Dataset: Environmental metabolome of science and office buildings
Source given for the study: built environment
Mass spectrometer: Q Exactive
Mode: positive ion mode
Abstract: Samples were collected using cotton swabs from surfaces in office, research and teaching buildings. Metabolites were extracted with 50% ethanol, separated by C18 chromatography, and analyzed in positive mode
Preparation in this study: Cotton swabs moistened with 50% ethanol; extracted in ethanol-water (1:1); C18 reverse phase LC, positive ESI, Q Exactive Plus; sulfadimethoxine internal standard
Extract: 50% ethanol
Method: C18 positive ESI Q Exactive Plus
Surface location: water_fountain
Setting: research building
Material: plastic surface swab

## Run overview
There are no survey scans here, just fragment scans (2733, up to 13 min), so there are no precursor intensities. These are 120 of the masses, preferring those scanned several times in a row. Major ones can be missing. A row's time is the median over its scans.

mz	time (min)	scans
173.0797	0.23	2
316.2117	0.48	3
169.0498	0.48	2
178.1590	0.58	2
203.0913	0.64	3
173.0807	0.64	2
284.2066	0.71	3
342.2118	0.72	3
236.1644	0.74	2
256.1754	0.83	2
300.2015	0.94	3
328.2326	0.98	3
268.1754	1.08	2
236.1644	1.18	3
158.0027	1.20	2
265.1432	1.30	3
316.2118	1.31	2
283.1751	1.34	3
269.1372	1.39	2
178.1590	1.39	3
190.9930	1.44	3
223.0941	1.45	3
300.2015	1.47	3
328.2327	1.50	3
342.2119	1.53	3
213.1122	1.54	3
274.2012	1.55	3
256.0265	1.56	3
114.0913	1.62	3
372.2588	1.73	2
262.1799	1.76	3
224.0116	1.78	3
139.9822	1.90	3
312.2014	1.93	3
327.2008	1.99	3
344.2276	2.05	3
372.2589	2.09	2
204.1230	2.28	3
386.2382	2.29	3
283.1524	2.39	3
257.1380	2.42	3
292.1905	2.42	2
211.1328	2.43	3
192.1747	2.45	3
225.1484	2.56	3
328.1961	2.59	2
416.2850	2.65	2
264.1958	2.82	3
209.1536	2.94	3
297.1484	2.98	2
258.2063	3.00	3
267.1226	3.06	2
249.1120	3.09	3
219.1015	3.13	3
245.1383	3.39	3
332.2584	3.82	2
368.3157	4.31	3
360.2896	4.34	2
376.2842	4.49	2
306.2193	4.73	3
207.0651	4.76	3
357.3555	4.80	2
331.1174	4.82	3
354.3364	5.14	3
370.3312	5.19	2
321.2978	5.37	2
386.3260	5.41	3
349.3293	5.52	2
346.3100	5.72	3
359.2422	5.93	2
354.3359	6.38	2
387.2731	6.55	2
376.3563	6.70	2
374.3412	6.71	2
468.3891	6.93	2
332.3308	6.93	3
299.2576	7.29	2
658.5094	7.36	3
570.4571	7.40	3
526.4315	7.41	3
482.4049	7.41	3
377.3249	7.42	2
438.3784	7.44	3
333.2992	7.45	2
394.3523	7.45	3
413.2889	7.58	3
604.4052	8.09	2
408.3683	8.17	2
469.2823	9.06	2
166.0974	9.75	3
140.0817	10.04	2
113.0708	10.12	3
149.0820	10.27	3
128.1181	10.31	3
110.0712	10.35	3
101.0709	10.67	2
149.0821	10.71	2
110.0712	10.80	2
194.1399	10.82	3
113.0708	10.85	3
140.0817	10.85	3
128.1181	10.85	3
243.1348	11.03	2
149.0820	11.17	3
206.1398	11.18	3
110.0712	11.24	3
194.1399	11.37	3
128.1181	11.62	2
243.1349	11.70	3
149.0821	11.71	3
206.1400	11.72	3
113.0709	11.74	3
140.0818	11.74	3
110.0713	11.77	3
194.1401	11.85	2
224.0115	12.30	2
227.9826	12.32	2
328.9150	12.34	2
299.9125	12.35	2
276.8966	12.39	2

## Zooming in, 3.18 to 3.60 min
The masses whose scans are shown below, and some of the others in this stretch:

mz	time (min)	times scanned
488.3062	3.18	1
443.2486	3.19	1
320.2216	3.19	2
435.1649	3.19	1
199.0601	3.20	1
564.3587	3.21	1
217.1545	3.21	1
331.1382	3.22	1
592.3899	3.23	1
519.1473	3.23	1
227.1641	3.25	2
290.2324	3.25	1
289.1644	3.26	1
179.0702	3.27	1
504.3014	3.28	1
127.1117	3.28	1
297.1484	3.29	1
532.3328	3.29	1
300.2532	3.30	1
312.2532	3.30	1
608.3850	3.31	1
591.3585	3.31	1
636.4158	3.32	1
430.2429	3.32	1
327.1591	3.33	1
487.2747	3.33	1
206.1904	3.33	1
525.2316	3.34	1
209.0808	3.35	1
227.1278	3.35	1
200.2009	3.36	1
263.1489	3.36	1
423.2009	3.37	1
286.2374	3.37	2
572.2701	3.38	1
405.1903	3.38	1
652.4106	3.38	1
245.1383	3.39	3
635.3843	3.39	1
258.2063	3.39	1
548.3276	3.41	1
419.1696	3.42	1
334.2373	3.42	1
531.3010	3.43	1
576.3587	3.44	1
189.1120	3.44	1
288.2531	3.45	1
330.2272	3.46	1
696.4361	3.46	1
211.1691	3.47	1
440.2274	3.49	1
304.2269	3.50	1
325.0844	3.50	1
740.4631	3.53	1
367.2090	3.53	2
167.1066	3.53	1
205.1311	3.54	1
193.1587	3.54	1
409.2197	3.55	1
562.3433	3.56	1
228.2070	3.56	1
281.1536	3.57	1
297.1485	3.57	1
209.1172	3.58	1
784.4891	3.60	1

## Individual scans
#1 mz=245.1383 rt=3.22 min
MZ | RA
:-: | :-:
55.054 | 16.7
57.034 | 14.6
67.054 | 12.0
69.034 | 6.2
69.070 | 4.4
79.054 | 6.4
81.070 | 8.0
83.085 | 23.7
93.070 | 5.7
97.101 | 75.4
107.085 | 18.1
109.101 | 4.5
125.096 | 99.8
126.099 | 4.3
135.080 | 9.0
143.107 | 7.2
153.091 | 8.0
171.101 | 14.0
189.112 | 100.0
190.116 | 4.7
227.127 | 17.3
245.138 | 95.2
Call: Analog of Diethyl 2-methyl-3-oxosuccinate (CCOC(=O)C(=O)C(C)C(=O)OCC); mass difference +42.0470, +C3H6. Formula C12H20O5, [M+H]+. The scaffold is a hypothesis.
Peak formulas, by exact mass:
- 55.054 C4H7+
- 57.034 C3H5O+
- 67.054 C5H7+
- 69.034 C4H5O+
- 69.070 C5H9+
- 79.054 C6H7+
- 81.070 C6H9+
- 83.085 C6H11+
- 93.070 C7H9+
- 97.101 C7H13+
- 107.085 C8H11+
- 109.101 C8H13+
- 125.096 C8H13O+
- 135.080 C9H11O+
- 153.091 C9H13O2+ loss of C3H8O3
- 171.101 C9H15O3+ loss of C3H6O2
- 189.112 C9H17O4+ loss of C3H4O
- 245.138 C12H21O5+ precursor

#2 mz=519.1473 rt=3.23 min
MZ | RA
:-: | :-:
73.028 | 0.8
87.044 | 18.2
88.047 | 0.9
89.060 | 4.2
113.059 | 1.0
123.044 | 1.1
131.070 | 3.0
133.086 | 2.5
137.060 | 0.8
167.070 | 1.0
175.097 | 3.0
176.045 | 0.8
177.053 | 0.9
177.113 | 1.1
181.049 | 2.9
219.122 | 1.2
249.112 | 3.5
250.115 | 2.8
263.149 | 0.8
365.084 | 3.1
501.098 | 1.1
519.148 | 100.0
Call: [M+Na]+ of C23H28O12; a weak lead is COc1cc(CO)ccc1OC1OC(COC(=O)c2cc(OC)c(O)c(OC)c2)C(O)C(O)C1O or something close to it. Estimated probability 0.52. Likely class: Tannins.
Chance of each structure for C23H28O12 [M+Na]+:
- COc1cc(CO)ccc1OC1OC(COC(=O)c2cc(OC)c(O)c(OC)c2)C(O)C(O)C1O 34%
- COc1cc(C(=O)OCC2OC(Oc3ccc(CCO)cc3O)C(O)C(O)C2O)cc(OC)c1O 9%
- COc1cc(C(=O)OCC2OC(Oc3cc(CCO)ccc3O)C(O)C(O)C2O)cc(OC)c1O 7%
- something else 50%
Peak formulas, by exact mass:
- 73.028 C3H5O2+
- 87.044 C4H7O2+
- 89.060 C4H9O2+
- 113.059 C6H9O2+
- 123.044 C7H7O2+
- 131.070 C6H11O3+
- 133.086 C6H13O3+
- 137.060 C8H9O2+
- 167.070 C9H11O3+
- 175.097 C8H15O4+
- 177.053 C8H10NaO3+
- 177.113 C8H17O4+
- 181.049 C9H9O4+
- 219.122 C10H19O5+
- 249.112 C14H17O4+
- 263.149 C12H23O6+
- 365.084 C15H18NaO9+
- 519.148 C23H28NaO12+ precursor

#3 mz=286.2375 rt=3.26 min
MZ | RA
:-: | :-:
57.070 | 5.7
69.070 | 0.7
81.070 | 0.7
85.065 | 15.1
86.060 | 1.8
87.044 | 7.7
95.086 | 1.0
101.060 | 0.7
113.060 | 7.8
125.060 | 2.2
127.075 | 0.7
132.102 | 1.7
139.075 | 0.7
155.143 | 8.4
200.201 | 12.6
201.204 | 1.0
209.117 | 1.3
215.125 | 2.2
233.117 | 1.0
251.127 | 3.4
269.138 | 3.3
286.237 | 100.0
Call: The ion is C16H32NO3+. Estimated probability 0.98.
Peak formulas, by exact mass:
- 57.070 C4H9+
- 69.070 C5H9+
- 81.070 C6H9+
- 85.065 C5H9O+
- 86.060 C4H8NO+
- 87.044 C4H7O2+
- 95.086 C7H11+
- 101.060 C5H9O2+
- 113.060 C6H9O2+
- 125.060 C7H9O2+
- 127.075 C7H11O2+
- 132.102 C6H14NO2+
- 139.075 C8H11O2+
- 155.143 C10H19O+
- 200.201 C12H26NO+ loss of C4H6O2
- 286.237 C16H32NO3+ precursor

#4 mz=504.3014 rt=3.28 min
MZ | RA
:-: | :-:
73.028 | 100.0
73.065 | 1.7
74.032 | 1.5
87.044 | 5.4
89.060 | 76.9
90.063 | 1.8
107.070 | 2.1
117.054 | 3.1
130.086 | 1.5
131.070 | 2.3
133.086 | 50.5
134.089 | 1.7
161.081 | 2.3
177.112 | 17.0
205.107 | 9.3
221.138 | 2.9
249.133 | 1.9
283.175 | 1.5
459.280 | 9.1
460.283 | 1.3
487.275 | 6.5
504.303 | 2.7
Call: Level 3: related to the [M+NH4]+ ion of undecaethylene glycol, OCCOCCOCCOCCOCCOCCOCCOCCOCCOCCOCCO, with -CH4 (-16.0313 Da). Formula C21H42O12, [M+NH4]+. The formula is firmer than the structure.
Peak formulas, by exact mass:
- 73.028 C3H5O2+
- 73.065 C4H9O+
- 87.044 C4H7O2+
- 89.060 C4H9O2+
- 117.054 C5H9O3+
- 131.070 C6H11O3+
- 133.086 C6H13O3+
- 161.081 C7H13O4+
- 177.112 C8H17O4+
- 205.107 C9H17O5+
- 221.138 C10H21O5+
- 487.275 C21H43O12+ loss of NH3
- 504.303 C21H46NO12+ precursor

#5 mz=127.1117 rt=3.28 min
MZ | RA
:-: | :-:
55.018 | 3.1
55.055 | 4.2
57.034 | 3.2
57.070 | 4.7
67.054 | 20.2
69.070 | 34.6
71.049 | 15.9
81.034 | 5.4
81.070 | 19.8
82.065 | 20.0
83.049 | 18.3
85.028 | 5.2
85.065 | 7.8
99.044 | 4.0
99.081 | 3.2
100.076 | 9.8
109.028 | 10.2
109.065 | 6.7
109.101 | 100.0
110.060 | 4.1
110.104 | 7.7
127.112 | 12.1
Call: The ion is C8H15O+. Estimated probability 1.00.
Chance of each structure for C8H14O [M+H]+:
- sulcatone, CC(=O)CCC=C(C)C 32%
- 5-Octen-2-one, CCC=CCCC(C)=O 5%
- 5-Methyl-5-hepten-2-one, CC=C(C)CCC(C)=O 5%
- something else 58%
Peak formulas, by exact mass:
- 55.055 C4H7+ loss of C4H8O
- 57.070 C4H9+ loss of C4H6O
- 67.054 C5H7+ loss of C3H8O
- 69.070 C5H9+ loss of C3H6O
- 71.049 C4H7O+ loss of C4H8
- 81.070 C6H9+ loss of C2H6O
- 83.049 C5H7O+ loss of C3H8
- 85.065 C5H9O+ loss of C3H6
- 109.101 C8H13+ loss of H2O
- 127.112 C8H15O+ precursor

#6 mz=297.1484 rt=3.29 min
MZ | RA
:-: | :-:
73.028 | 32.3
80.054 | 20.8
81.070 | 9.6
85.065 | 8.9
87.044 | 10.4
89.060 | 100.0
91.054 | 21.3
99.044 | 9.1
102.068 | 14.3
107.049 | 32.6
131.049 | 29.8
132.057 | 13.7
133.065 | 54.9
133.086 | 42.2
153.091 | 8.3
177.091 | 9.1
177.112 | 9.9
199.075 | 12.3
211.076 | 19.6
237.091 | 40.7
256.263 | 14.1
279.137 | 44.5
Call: C19H21O3+; most likely C19H20O3 as [M+H]+. No structure assigned. Estimated probability 0.98.
Peak formulas, by exact mass:
- 73.028 C3H5O2+
- 81.070 C6H9+
- 85.065 C5H9O+
- 87.044 C4H7O2+
- 91.054 C7H7+
- 99.044 C5H7O2+
- 107.049 C7H7O+
- 131.049 C9H7O+
- 132.057 C9H8O+•
- 133.065 C9H9O+
- 153.091 C9H13O2+
- 177.091 C11H13O2+
- 199.075 C13H11O2+ loss of C6H10O
- 211.076 C14H11O2+ loss of C5H10O
- 237.091 C16H13O2+ loss of C3H8O
- 279.137 C19H19O2+ loss of H2O

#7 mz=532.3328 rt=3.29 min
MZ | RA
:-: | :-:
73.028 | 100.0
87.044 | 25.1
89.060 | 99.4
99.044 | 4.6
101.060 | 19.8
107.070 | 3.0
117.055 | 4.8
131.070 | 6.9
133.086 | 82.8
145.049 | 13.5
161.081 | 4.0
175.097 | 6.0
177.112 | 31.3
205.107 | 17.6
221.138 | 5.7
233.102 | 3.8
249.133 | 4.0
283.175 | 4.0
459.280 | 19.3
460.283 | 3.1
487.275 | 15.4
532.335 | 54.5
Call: Ion formula probably C23H50NO12+. Estimated probability 0.59.
Chance of each structure for C23H46O12 [M+NH4]+:
- CCOC(=O)CCOCCOCCOCCOCCOCCOCCOCCOCCOCCO 18%
- OCCOCCOCCOCCOCCOCCOCCOCCOCCOCCOCC1CO1 17%
- O=CCCOCCOCCOCCOCCOCCOCCOCCOCCOCCOCCO (in silico) 4%
- something else 61%
Peak formulas, by exact mass:
- 73.028 C3H5O2+
- 87.044 C4H7O2+
- 89.060 C4H9O2+
- 99.044 C5H7O2+
- 101.060 C5H9O2+
- 117.055 C5H9O3+
- 131.070 C6H11O3+
- 133.086 C6H13O3+
- 145.049 C6H9O4+
- 161.081 C7H13O4+
- 175.097 C8H15O4+
- 177.112 C8H17O4+
- 205.107 C9H17O5+
- 221.138 C10H21O5+
- 283.175 C12H27O7+
- 459.280 C20H43O11+ loss of C3H7NO
- 487.275 C21H43O12+ loss of C2H7N
- 532.335 C23H50NO12+ precursor

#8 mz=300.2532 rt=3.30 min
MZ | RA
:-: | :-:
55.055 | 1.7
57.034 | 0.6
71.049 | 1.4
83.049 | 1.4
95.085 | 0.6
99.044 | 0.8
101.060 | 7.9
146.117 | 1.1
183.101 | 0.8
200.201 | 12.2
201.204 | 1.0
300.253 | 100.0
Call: The ion is C17H34NO3+. Estimated probability 0.99. Likely class: Fatty Acyls.
Peak formulas, by exact mass:
- 55.055 C4H7+
- 57.034 C3H5O+
- 71.049 C4H7O+
- 83.049 C5H7O+
- 95.085 C7H11+
- 99.044 C5H7O2+
- 101.060 C5H9O2+
- 146.117 C7H16NO2+
- 200.201 C12H26NO+
- 300.253 C17H34NO3+ precursor

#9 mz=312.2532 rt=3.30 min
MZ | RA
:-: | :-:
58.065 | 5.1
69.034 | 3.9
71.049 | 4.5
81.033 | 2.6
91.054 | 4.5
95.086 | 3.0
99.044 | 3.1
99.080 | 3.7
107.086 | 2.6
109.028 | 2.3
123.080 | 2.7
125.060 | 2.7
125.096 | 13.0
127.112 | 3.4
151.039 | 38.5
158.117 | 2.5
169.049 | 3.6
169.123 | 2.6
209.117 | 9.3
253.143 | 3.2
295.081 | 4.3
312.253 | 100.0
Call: Ion formula probably C18H34NO3+.

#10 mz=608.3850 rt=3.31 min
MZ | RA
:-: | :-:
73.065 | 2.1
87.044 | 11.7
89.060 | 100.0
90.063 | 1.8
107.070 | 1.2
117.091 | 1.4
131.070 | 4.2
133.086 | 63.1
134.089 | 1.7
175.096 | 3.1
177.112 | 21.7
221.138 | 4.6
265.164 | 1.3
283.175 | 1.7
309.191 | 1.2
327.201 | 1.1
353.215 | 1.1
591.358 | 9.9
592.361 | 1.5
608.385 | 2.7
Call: Putatively HO-PEG13-OH (C26H54O14, [M+NH4]+): OCCOCCOCCOCCOCCOCCOCCOCCOCCOCCOCCOCCOCCO Stereochemistry is not determined.
Peak formulas, by exact mass:
- 73.065 C4H9O+
- 87.044 C4H7O2+
- 89.060 C4H9O2+
- 117.091 C6H13O2+
- 133.086 C6H13O3+
- 177.112 C8H17O4+
- 221.138 C10H21O5+
- 265.164 C12H25O6+
- 309.191 C14H29O7+
- 608.385 C26H58NO14+ precursor

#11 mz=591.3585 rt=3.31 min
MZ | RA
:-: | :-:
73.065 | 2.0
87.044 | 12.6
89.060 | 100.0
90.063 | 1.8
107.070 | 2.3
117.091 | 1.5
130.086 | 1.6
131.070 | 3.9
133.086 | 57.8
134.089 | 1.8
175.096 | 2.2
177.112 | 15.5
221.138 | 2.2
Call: Appears at about the same time as scan 10, and the two masses fit one molecule, C26H54O14, as [M+NH4]+ there and [M+H]+ here. [M+H]+, C26H54O14, OCCOCCOCCOCCOCCOCCOCCOCCOCCOCCOCCOCCOCCO, HO-PEG13-OH [level 2].
Peak formulas, by exact mass:
- 87.044 C4H7O2+
- 89.060 C4H9O2+
- 117.091 C6H13O2+
- 131.070 C6H11O3+
- 133.086 C6H13O3+
- 175.096 C8H15O4+
- 177.112 C8H17O4+
- 221.138 C10H21O5+

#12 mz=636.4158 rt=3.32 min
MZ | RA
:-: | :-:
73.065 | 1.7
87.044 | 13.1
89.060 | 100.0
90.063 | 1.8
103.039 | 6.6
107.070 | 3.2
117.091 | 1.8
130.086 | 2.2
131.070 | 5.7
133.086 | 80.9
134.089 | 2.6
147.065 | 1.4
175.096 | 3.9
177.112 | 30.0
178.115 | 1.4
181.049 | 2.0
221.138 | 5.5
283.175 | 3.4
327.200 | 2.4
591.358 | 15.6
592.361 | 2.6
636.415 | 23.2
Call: C28H62NO14+; most likely C28H58O14 as [M+NH4]+. No structure assigned. Estimated probability 0.93. Likely class: Organooxygen compounds.
Chance of each structure for C28H58O14 [M+NH4]+:
- CCOCCOCCOCCOCCOCCOCCOCCOCCOCCOCCOCCOCCOCCO 19%
- OCCOCCOCCOCCOCCOCCOCCCCOCCOCCOCCOCCOCCOCCO (in silico) 13%
- something else 68%
Peak formulas, by exact mass:
- 87.044 C4H7O2+
- 89.060 C4H9O2+
- 103.039 C4H7O3+
- 131.070 C6H11O3+
- 133.086 C6H13O3+
- 177.112 C8H17O4+
- 221.138 C10H21O5+
- 591.358 C26H55O14+ loss of C2H7N
- 636.415 C28H62NO14+ precursor

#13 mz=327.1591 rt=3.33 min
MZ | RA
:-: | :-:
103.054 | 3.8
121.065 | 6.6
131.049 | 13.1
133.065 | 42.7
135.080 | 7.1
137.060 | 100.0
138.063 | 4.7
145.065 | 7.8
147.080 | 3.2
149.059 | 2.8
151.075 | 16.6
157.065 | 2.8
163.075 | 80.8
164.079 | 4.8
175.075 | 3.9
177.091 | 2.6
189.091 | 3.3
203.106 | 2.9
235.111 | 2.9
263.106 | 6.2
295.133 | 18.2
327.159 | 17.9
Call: The ion is C20H23O4+. Estimated probability 1.00.
Peak formulas, by exact mass:
- 121.065 C8H9O+
- 131.049 C9H7O+
- 133.065 C9H9O+
- 135.080 C9H11O+
- 137.060 C8H9O2+
- 145.065 C10H9O+
- 151.075 C9H11O2+
- 163.075 C10H11O2+
- 263.106 C18H15O2+
- 295.133 C19H19O3+ loss of CH4O
- 327.159 C20H23O4+ precursor

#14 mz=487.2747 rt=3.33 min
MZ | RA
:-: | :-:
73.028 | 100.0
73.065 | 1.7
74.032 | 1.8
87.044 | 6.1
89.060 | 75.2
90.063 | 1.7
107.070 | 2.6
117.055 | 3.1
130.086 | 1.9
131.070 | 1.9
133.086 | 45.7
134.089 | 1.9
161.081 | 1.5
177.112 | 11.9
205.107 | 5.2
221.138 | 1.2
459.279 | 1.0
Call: Appears at about the same time as scan 4, and together they fit one molecule, C21H42O12, as [M+NH4]+ there and [M+H]+ here. The ion is then C21H43O12+.
Peak formulas, by exact mass:
- 73.028 C3H5O2+
- 87.044 C4H7O2+
- 89.060 C4H9O2+
- 107.070 C4H11O3+
- 117.055 C5H9O3+
- 131.070 C6H11O3+
- 133.086 C6H13O3+
- 161.081 C7H13O4+
- 177.112 C8H17O4+
- 205.107 C9H17O5+
- 221.138 C10H21O5+

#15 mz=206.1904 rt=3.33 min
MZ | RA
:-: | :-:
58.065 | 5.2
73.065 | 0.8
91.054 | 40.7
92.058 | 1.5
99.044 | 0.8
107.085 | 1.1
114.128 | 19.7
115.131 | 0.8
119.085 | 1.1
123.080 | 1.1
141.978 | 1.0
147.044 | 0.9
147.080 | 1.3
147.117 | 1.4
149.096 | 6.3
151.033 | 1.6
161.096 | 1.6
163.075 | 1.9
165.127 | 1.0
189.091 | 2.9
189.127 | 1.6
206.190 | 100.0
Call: Ranked ion formulas (unconfirmed): C14H24N+ 0.51. Top candidate: [M+H]+ of C14H23N. Under C14H24N+: peaks explained: 114.128 C7H16N+, 91.054 C7H7+, 58.065 C3H8N+.

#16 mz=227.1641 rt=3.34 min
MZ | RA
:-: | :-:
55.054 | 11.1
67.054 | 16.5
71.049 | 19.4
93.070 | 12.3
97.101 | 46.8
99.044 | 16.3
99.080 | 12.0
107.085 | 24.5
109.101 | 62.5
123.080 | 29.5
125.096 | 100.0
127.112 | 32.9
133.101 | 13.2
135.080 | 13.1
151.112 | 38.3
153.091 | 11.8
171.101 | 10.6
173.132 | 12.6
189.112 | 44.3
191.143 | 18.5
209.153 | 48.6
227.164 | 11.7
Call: The ion is C13H23O3+. Estimated probability 1.00.
Peak formulas, by exact mass:
- 55.054 C4H7+
- 67.054 C5H7+
- 71.049 C4H7O+
- 93.070 C7H9+
- 97.101 C7H13+
- 99.044 C5H7O2+
- 99.080 C6H11O+
- 107.085 C8H11+
- 109.101 C8H13+
- 123.080 C8H11O+
- 125.096 C8H13O+
- 127.112 C8H15O+
- 133.101 C10H13+
- 151.112 C10H15O+ loss of C3H8O2
- 153.091 C9H13O2+ loss of C4H10O
- 171.101 C9H15O3+ loss of C4H8
- 173.132 C13H17+ loss of 3 H2O
- 191.143 C13H19O+ loss of 2 H2O
- 209.153 C13H21O2+ loss of H2O
- 227.164 C13H23O3+ precursor

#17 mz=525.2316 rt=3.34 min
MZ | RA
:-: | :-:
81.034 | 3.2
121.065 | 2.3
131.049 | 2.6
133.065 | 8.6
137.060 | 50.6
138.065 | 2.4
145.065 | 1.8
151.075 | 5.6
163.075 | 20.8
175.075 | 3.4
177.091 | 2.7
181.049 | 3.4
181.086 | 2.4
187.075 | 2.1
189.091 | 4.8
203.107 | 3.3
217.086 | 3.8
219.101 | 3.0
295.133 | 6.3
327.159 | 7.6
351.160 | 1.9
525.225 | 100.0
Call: Appears at about the same time as scan 4, and the two masses fit one molecule, C21H42O12, as [M+NH4]+ there and [M+K]+ here. Without that clue: Low-mass fragments fit 137.060 C8H9O2+, 81.034 C5H5O+. Ranked ion formulas (unconfirmed): C25H34N4NaO7+ 0.08. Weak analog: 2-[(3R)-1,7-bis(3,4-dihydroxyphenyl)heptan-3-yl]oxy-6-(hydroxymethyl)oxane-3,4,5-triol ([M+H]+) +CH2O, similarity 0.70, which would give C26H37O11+.

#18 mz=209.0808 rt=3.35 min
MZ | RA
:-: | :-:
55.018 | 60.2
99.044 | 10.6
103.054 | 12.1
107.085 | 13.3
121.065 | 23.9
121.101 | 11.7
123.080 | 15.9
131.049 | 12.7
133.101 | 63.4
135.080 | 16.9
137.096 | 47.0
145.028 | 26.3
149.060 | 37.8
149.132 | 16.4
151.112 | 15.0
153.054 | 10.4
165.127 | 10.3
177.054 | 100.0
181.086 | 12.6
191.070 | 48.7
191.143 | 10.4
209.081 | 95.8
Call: The ion is C11H13O4+. Estimated probability 1.00.
Peak formulas, by exact mass:
- 55.018 C3H3O+
- 99.044 C5H7O2+
- 103.054 C8H7+
- 107.085 C8H11+
- 121.065 C8H9O+ loss of C3H4O3
- 121.101 C9H13+ loss of C2O4
- 123.080 C8H11O+ loss of C3H2O3
- 131.049 C9H7O+ loss of C2H6O3
- 135.080 C9H11O+ loss of C2H2O3
- 137.096 C9H13O+ loss of C2O3
- 145.028 C9H5O2+
- 149.060 C9H9O2+ loss of C2H4O2
- 153.054 C8H9O3+ loss of C3H4O
- 177.054 C10H9O3+ loss of CH4O
- 181.086 C10H13O3+ loss of CO
- 191.070 C11H11O3+ loss of H2O
- 209.081 C11H13O4+ precursor

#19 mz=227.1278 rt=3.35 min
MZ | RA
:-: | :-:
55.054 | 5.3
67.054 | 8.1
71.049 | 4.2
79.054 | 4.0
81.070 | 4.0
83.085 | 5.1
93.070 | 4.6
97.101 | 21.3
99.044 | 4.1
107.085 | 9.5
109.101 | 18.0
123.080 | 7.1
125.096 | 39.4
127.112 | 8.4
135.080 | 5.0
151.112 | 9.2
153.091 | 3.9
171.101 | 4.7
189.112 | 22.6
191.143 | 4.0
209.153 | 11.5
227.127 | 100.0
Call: Appears at about the same time as scan 1, and the two masses fit one molecule, C12H20O5, as [M+H]+ there and [M+H-H2O]+ here. So this ion is probably C12H19O4+.
Peak formulas, by exact mass:
- 55.054 C4H7+
- 67.054 C5H7+
- 71.049 C4H7O+
- 79.054 C6H7+
- 81.070 C6H9+
- 83.085 C6H11+
- 93.070 C7H9+
- 97.101 C7H13+
- 99.044 C5H7O2+
- 107.085 C8H11+
- 109.101 C8H13+
- 123.080 C8H11O+
- 125.096 C8H13O+
- 127.112 C8H15O+
- 135.080 C9H11O+ loss of C3H8O3
- 151.112 C10H15O+ loss of C2H4O3
- 153.091 C9H13O2+ loss of C3H6O2
- 171.101 C9H15O3+ loss of C3H4O
- 189.112 C9H17O4+ loss of C3H2
- 227.127 C12H19O4+ precursor

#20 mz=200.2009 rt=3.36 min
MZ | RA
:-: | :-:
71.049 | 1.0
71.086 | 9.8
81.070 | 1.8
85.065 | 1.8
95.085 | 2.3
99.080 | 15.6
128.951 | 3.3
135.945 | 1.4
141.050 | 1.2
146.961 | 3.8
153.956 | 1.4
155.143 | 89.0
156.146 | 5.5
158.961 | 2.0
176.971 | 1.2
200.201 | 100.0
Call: The ion is C12H26NO+. Estimated probability 1.00.
Peak formulas, by exact mass:
- 71.086 C5H11+
- 99.080 C6H11O+
- 155.143 C10H19O+ loss of C2H7N
- 200.201 C12H26NO+ precursor

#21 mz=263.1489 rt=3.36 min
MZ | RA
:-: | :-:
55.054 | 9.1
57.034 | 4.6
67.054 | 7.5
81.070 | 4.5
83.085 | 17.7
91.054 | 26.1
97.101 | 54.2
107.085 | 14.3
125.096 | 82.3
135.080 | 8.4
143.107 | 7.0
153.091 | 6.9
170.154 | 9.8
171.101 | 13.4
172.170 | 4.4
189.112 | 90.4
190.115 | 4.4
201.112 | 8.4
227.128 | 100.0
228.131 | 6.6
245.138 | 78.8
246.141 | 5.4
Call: [M+H]+ of C12H22O6. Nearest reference: MG 9:1;O2; the fit is partial.
Peak formulas, by exact mass:
- 55.054 C4H7+
- 57.034 C3H5O+
- 67.054 C5H7+
- 81.070 C6H9+
- 83.085 C6H11+
- 91.054 C7H7+
- 97.101 C7H13+
- 107.085 C8H11+
- 125.096 C8H13O+
- 135.080 C9H11O+
- 143.107 C8H15O2+
- 153.091 C9H13O2+
- 171.101 C9H15O3+ loss of C3H8O3
- 189.112 C9H17O4+ loss of C3H6O2
- 227.128 C12H19O4+ loss of 2 H2O
- 245.138 C12H21O5+ loss of H2O

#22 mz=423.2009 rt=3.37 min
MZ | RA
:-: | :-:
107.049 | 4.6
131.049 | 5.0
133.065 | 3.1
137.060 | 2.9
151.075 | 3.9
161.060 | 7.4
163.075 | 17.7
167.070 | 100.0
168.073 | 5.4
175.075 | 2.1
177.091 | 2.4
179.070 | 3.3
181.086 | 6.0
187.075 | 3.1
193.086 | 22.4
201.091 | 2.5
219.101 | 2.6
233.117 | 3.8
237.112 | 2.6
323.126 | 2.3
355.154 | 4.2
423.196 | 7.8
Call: [M+H]+ of C22H30O8; best candidate, uncertain: 5,5'-Dimethoxysecoisolariciresinol, COc1cc(CC(CO)C(CO)Cc2cc(OC)c(O)c(OC)c2)cc(OC)c1O. Estimated probability 0.56. Likely class: Dibenzylbutane lignans.
Chance of each structure for C22H30O8 [M+H]+:
- 5,5'-Dimethoxysecoisolariciresinol, COc1cc(CC(CO)C(CO)Cc2cc(OC)c(O)c(OC)c2)cc(OC)c1O 56%
- COc1cc(CC(O)C(O)CC(O)CCc2cc(OC)c(O)c(OC)c2)ccc1O 4%
- something else 40%
Peak formulas, by exact mass:
- 107.049 C7H7O+
- 131.049 C9H7O+
- 161.060 C10H9O2+
- 163.075 C10H11O2+
- 167.070 C9H11O3+
- 181.086 C10H13O3+
- 193.086 C11H13O3+
- 355.154 C21H23O5+
- 423.196 C22H31O8+ precursor

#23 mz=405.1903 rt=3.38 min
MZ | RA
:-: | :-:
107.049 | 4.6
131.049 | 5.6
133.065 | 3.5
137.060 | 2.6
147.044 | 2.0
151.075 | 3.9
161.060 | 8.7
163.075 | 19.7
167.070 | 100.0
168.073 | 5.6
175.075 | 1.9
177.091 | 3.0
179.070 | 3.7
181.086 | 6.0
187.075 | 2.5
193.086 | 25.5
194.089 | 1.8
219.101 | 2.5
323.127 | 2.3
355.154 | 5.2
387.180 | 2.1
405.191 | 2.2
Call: Comes out with scan 22, and together they fit one molecule, C22H30O8, as [M+H]+ there and [M+H-H2O]+ here. That would make the ion C22H29O7+.
Peak formulas, by exact mass:
- 107.049 C7H7O+
- 131.049 C9H7O+
- 161.060 C10H9O2+
- 163.075 C10H11O2+
- 167.070 C9H11O3+
- 181.086 C10H13O3+
- 193.086 C11H13O3+
- 355.154 C21H23O5+
- 405.191 C22H29O7+ precursor

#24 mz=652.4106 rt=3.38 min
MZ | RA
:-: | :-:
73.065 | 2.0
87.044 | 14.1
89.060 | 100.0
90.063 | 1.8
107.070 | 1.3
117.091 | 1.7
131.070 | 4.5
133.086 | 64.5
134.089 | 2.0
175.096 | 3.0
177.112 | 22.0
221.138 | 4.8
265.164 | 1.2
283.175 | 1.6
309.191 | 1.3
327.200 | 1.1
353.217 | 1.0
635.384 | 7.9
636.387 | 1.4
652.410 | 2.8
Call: Formula C28H58O15, ion [M+NH4]+. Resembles HO-PEG14-OH (OCCOCCOCCOCCOCCOCCOCCOCCOCCOCCOCCOCCOCCOCCO) but not peak for peak; possibly an isomer.
Peak formulas, by exact mass:
- 73.065 C4H9O+
- 87.044 C4H7O2+
- 89.060 C4H9O2+
- 117.091 C6H13O2+
- 131.070 C6H11O3+
- 133.086 C6H13O3+
- 175.096 C8H15O4+
- 177.112 C8H17O4+
- 221.138 C10H21O5+
- 353.217 C16H33O8+
- 652.410 C28H62NO15+ precursor

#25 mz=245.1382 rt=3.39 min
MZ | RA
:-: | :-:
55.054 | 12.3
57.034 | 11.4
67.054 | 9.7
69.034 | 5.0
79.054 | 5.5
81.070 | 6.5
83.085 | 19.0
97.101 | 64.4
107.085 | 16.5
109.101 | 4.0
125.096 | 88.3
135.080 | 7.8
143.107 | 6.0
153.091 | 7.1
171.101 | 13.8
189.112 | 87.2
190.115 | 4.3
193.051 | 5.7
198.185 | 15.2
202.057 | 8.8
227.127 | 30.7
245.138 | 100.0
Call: Appears at about the same time as scan 21, and the two masses fit one molecule, C12H22O6, as [M+H]+ there and [M+H-H2O]+ here. So this ion is probably C12H21O5+.
Peak formulas, by exact mass:
- 55.054 C4H7+
- 57.034 C3H5O+
- 67.054 C5H7+
- 69.034 C4H5O+
- 79.054 C6H7+
- 81.070 C6H9+
- 83.085 C6H11+
- 97.101 C7H13+
- 107.085 C8H11+
- 109.101 C8H13+
- 125.096 C8H13O+
- 135.080 C9H11O+
- 143.107 C8H15O2+
- 153.091 C9H13O2+ loss of C3H8O3
- 171.101 C9H15O3+ loss of C3H6O2
- 189.112 C9H17O4+ loss of C3H4O
- 227.127 C12H19O4+ loss of H2O
- 245.138 C12H21O5+ precursor

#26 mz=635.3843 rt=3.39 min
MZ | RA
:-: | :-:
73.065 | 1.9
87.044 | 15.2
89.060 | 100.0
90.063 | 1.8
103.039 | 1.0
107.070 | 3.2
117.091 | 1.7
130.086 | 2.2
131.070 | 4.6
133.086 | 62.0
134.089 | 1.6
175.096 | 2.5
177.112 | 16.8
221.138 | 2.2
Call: Appears at about the same time as scan 24, and the two masses fit one molecule, C28H58O15, as [M+NH4]+ there and [M+H]+ here. Likely HO-PEG14-OH, OCCOCCOCCOCCOCCOCCOCCOCCOCCOCCOCCOCCOCCOCCO (C28H58O15, [M+H]+). Estimated probability 0.83. Likely class: Organooxygen compounds.
Chance of each structure for C28H58O15 [M+H]+:
- HO-PEG14-OH, OCCOCCOCCOCCOCCOCCOCCOCCOCCOCCOCCOCCOCCOCCO 83%
- something else 17%
Peak formulas, by exact mass:
- 87.044 C4H7O2+
- 89.060 C4H9O2+
- 131.070 C6H11O3+
- 133.086 C6H13O3+
- 177.112 C8H17O4+

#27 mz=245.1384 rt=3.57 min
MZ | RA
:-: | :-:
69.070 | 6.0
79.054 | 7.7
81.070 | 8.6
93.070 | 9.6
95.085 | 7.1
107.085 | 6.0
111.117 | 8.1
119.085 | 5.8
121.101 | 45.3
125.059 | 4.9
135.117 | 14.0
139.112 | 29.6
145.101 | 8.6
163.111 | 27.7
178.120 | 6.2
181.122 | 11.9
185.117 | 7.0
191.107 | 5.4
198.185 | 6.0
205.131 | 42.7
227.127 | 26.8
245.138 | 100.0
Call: This mass peaks at the same time as that of scan 21, and the two masses fit one molecule, C12H22O6, as [M+H]+ there and [M+H-H2O]+ here. That would make the ion C12H21O5+.
Peak formulas, by exact mass:
- 69.070 C5H9+
- 79.054 C6H7+
- 81.070 C6H9+
- 93.070 C7H9+
- 95.085 C7H11+
- 107.085 C8H11+
- 111.117 C8H15+
- 119.085 C9H11+
- 121.101 C9H13+
- 125.059 C7H9O2+
- 135.117 C10H15+
- 139.112 C9H15O+
- 145.101 C11H13+
- 163.111 C11H15O+
- 181.122 C11H17O2+ loss of CH2O2 + H2O
- 185.117 C10H17O3+ loss of C2H4O2
- 191.107 C12H15O2+ loss of 3 H2O
- 227.127 C12H19O4+ loss of H2O
- 245.138 C12H21O5+ precursor

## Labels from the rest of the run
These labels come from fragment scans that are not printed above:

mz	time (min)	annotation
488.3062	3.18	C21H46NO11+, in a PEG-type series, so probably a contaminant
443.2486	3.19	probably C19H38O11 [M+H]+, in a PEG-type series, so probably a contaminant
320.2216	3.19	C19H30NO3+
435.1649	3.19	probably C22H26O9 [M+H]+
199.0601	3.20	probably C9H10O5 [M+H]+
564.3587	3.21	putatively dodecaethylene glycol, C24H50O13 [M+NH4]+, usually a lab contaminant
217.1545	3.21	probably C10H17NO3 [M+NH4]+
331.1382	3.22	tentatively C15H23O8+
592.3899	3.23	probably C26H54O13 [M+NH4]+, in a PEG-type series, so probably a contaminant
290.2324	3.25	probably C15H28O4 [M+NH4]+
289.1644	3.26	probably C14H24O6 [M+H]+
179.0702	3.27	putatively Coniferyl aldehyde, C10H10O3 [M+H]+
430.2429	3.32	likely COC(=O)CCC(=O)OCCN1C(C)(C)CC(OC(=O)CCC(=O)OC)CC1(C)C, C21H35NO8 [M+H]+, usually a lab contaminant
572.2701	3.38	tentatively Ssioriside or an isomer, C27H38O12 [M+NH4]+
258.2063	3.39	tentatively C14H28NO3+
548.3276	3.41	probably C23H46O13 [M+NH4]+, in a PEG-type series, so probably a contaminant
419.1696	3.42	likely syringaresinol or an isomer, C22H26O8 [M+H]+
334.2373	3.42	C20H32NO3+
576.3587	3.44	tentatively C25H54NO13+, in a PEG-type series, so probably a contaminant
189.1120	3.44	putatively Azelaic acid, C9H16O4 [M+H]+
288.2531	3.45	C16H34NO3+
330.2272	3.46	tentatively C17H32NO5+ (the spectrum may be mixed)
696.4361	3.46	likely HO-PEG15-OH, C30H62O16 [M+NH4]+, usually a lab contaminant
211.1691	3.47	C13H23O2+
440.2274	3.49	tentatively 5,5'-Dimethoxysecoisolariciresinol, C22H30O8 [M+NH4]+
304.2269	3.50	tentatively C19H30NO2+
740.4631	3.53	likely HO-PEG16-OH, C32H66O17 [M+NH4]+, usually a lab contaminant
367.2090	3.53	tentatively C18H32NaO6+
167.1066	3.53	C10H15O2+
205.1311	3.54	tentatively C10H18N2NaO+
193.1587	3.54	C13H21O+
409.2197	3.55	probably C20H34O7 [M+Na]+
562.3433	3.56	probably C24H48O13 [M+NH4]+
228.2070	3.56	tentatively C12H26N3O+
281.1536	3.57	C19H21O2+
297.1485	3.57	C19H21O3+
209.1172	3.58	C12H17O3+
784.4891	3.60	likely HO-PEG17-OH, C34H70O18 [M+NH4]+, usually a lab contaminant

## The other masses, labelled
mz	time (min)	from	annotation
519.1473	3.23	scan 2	tentatively COc1cc(CO)ccc1OC1OC(COC(=O)c2cc(OC)c(O)c(OC)c2)C(O)C(O)C1O or an isomer, C23H28O12 [M+Na]+
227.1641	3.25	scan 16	C13H23O3+
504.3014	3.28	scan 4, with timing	probably [M+NH4]+ of the molecule that gives 487.2747 (C21H42O12), in a PEG-type series, so probably a contaminant
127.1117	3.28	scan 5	C8H15O+
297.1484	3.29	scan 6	probably C19H20O3 [M+H]+
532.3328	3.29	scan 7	tentatively C23H50NO12+, in a PEG-type series, so probably a contaminant
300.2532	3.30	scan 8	C17H34NO3+
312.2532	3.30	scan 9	tentatively C18H34NO3+
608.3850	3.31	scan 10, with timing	probably [M+NH4]+ of the molecule that gives 591.3585 (putatively HO-PEG13-OH), usually a lab contaminant
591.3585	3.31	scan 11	putatively HO-PEG13-OH, C26H54O14 [M+H]+, usually a lab contaminant
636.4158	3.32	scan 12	probably C28H58O14 [M+NH4]+, in a PEG-type series, so probably a contaminant
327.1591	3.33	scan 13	C20H23O4+
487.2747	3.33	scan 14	probably C21H42O12 [M+H]+, in a PEG-type series, so probably a contaminant
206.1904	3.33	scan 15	not assigned
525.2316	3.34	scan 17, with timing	probably [M+K]+ of the molecule that gives 487.2747 (C21H42O12), in a PEG-type series, so probably a contaminant
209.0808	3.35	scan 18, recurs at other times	C11H13O4+ (perhaps background, or a peak's tail)
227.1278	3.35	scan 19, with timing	probably [M+H-2H2O]+ of the molecule that gives 263.1489 (tentatively MG 9:1;O2 or an isomer)
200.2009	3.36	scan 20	C12H26NO+
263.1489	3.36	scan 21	tentatively MG 9:1;O2 or an isomer, C12H22O6 [M+H]+
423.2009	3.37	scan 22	tentatively 5,5'-Dimethoxysecoisolariciresinol, C22H30O8 [M+H]+
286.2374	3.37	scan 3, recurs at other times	C16H32NO3+ (perhaps background, or a peak's tail)
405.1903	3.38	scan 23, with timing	probably [M+H-H2O]+ of the molecule that gives 423.2009 (tentatively 5,5'-Dimethoxysecoisolariciresinol)
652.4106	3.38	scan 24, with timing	probably [M+NH4]+ of the molecule that gives 635.3843 (likely HO-PEG14-OH), usually a lab contaminant
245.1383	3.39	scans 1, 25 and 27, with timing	probably [M+H-H2O]+ of the molecule that gives 263.1489 (tentatively MG 9:1;O2 or an isomer)
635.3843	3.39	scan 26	likely HO-PEG14-OH, C28H58O15 [M+H]+, usually a lab contaminant
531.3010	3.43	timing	probably [M+H]+ of the molecule that gives 548.3276 (C23H46O13), in a PEG-type series, so probably a contaminant
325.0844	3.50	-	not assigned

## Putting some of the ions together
- At 3.31 min, 2 masses probably come from one molecule, putatively HO-PEG13-OH (C26H54O14), usually a lab contaminant: 591.3585 [M+H]+ and 608.3850 [M+NH4]+.
- At 3.33 min, 3 masses probably come from one molecule, C21H42O12, in a PEG-type series, so probably a contaminant: 487.2747 [M+H]+, 504.3014 [M+NH4]+ and 525.2316 [M+K]+.
- At 3.36 min, 3 masses probably come from one molecule, tentatively MG 9:1;O2 or an isomer (C12H22O6): 263.1489 [M+H]+, 245.1383 [M+H-H2O]+ and 227.1278 [M+H-2H2O]+.
- At 3.37 min, 2 masses probably come from one molecule, tentatively 5,5'-Dimethoxysecoisolariciresinol (C22H30O8): 423.2009 [M+H]+ and 405.1903 [M+H-H2O]+.
- At 3.39 min, 2 masses probably come from one molecule, likely HO-PEG14-OH (C28H58O15), usually a lab contaminant: 635.3843 [M+H]+ and 652.4106 [M+NH4]+.
- At 3.41 min, 2 masses probably come from one molecule, C23H46O13, in a PEG-type series, so probably a contaminant: 548.3276 [M+NH4]+ and 531.3010 [M+H]+.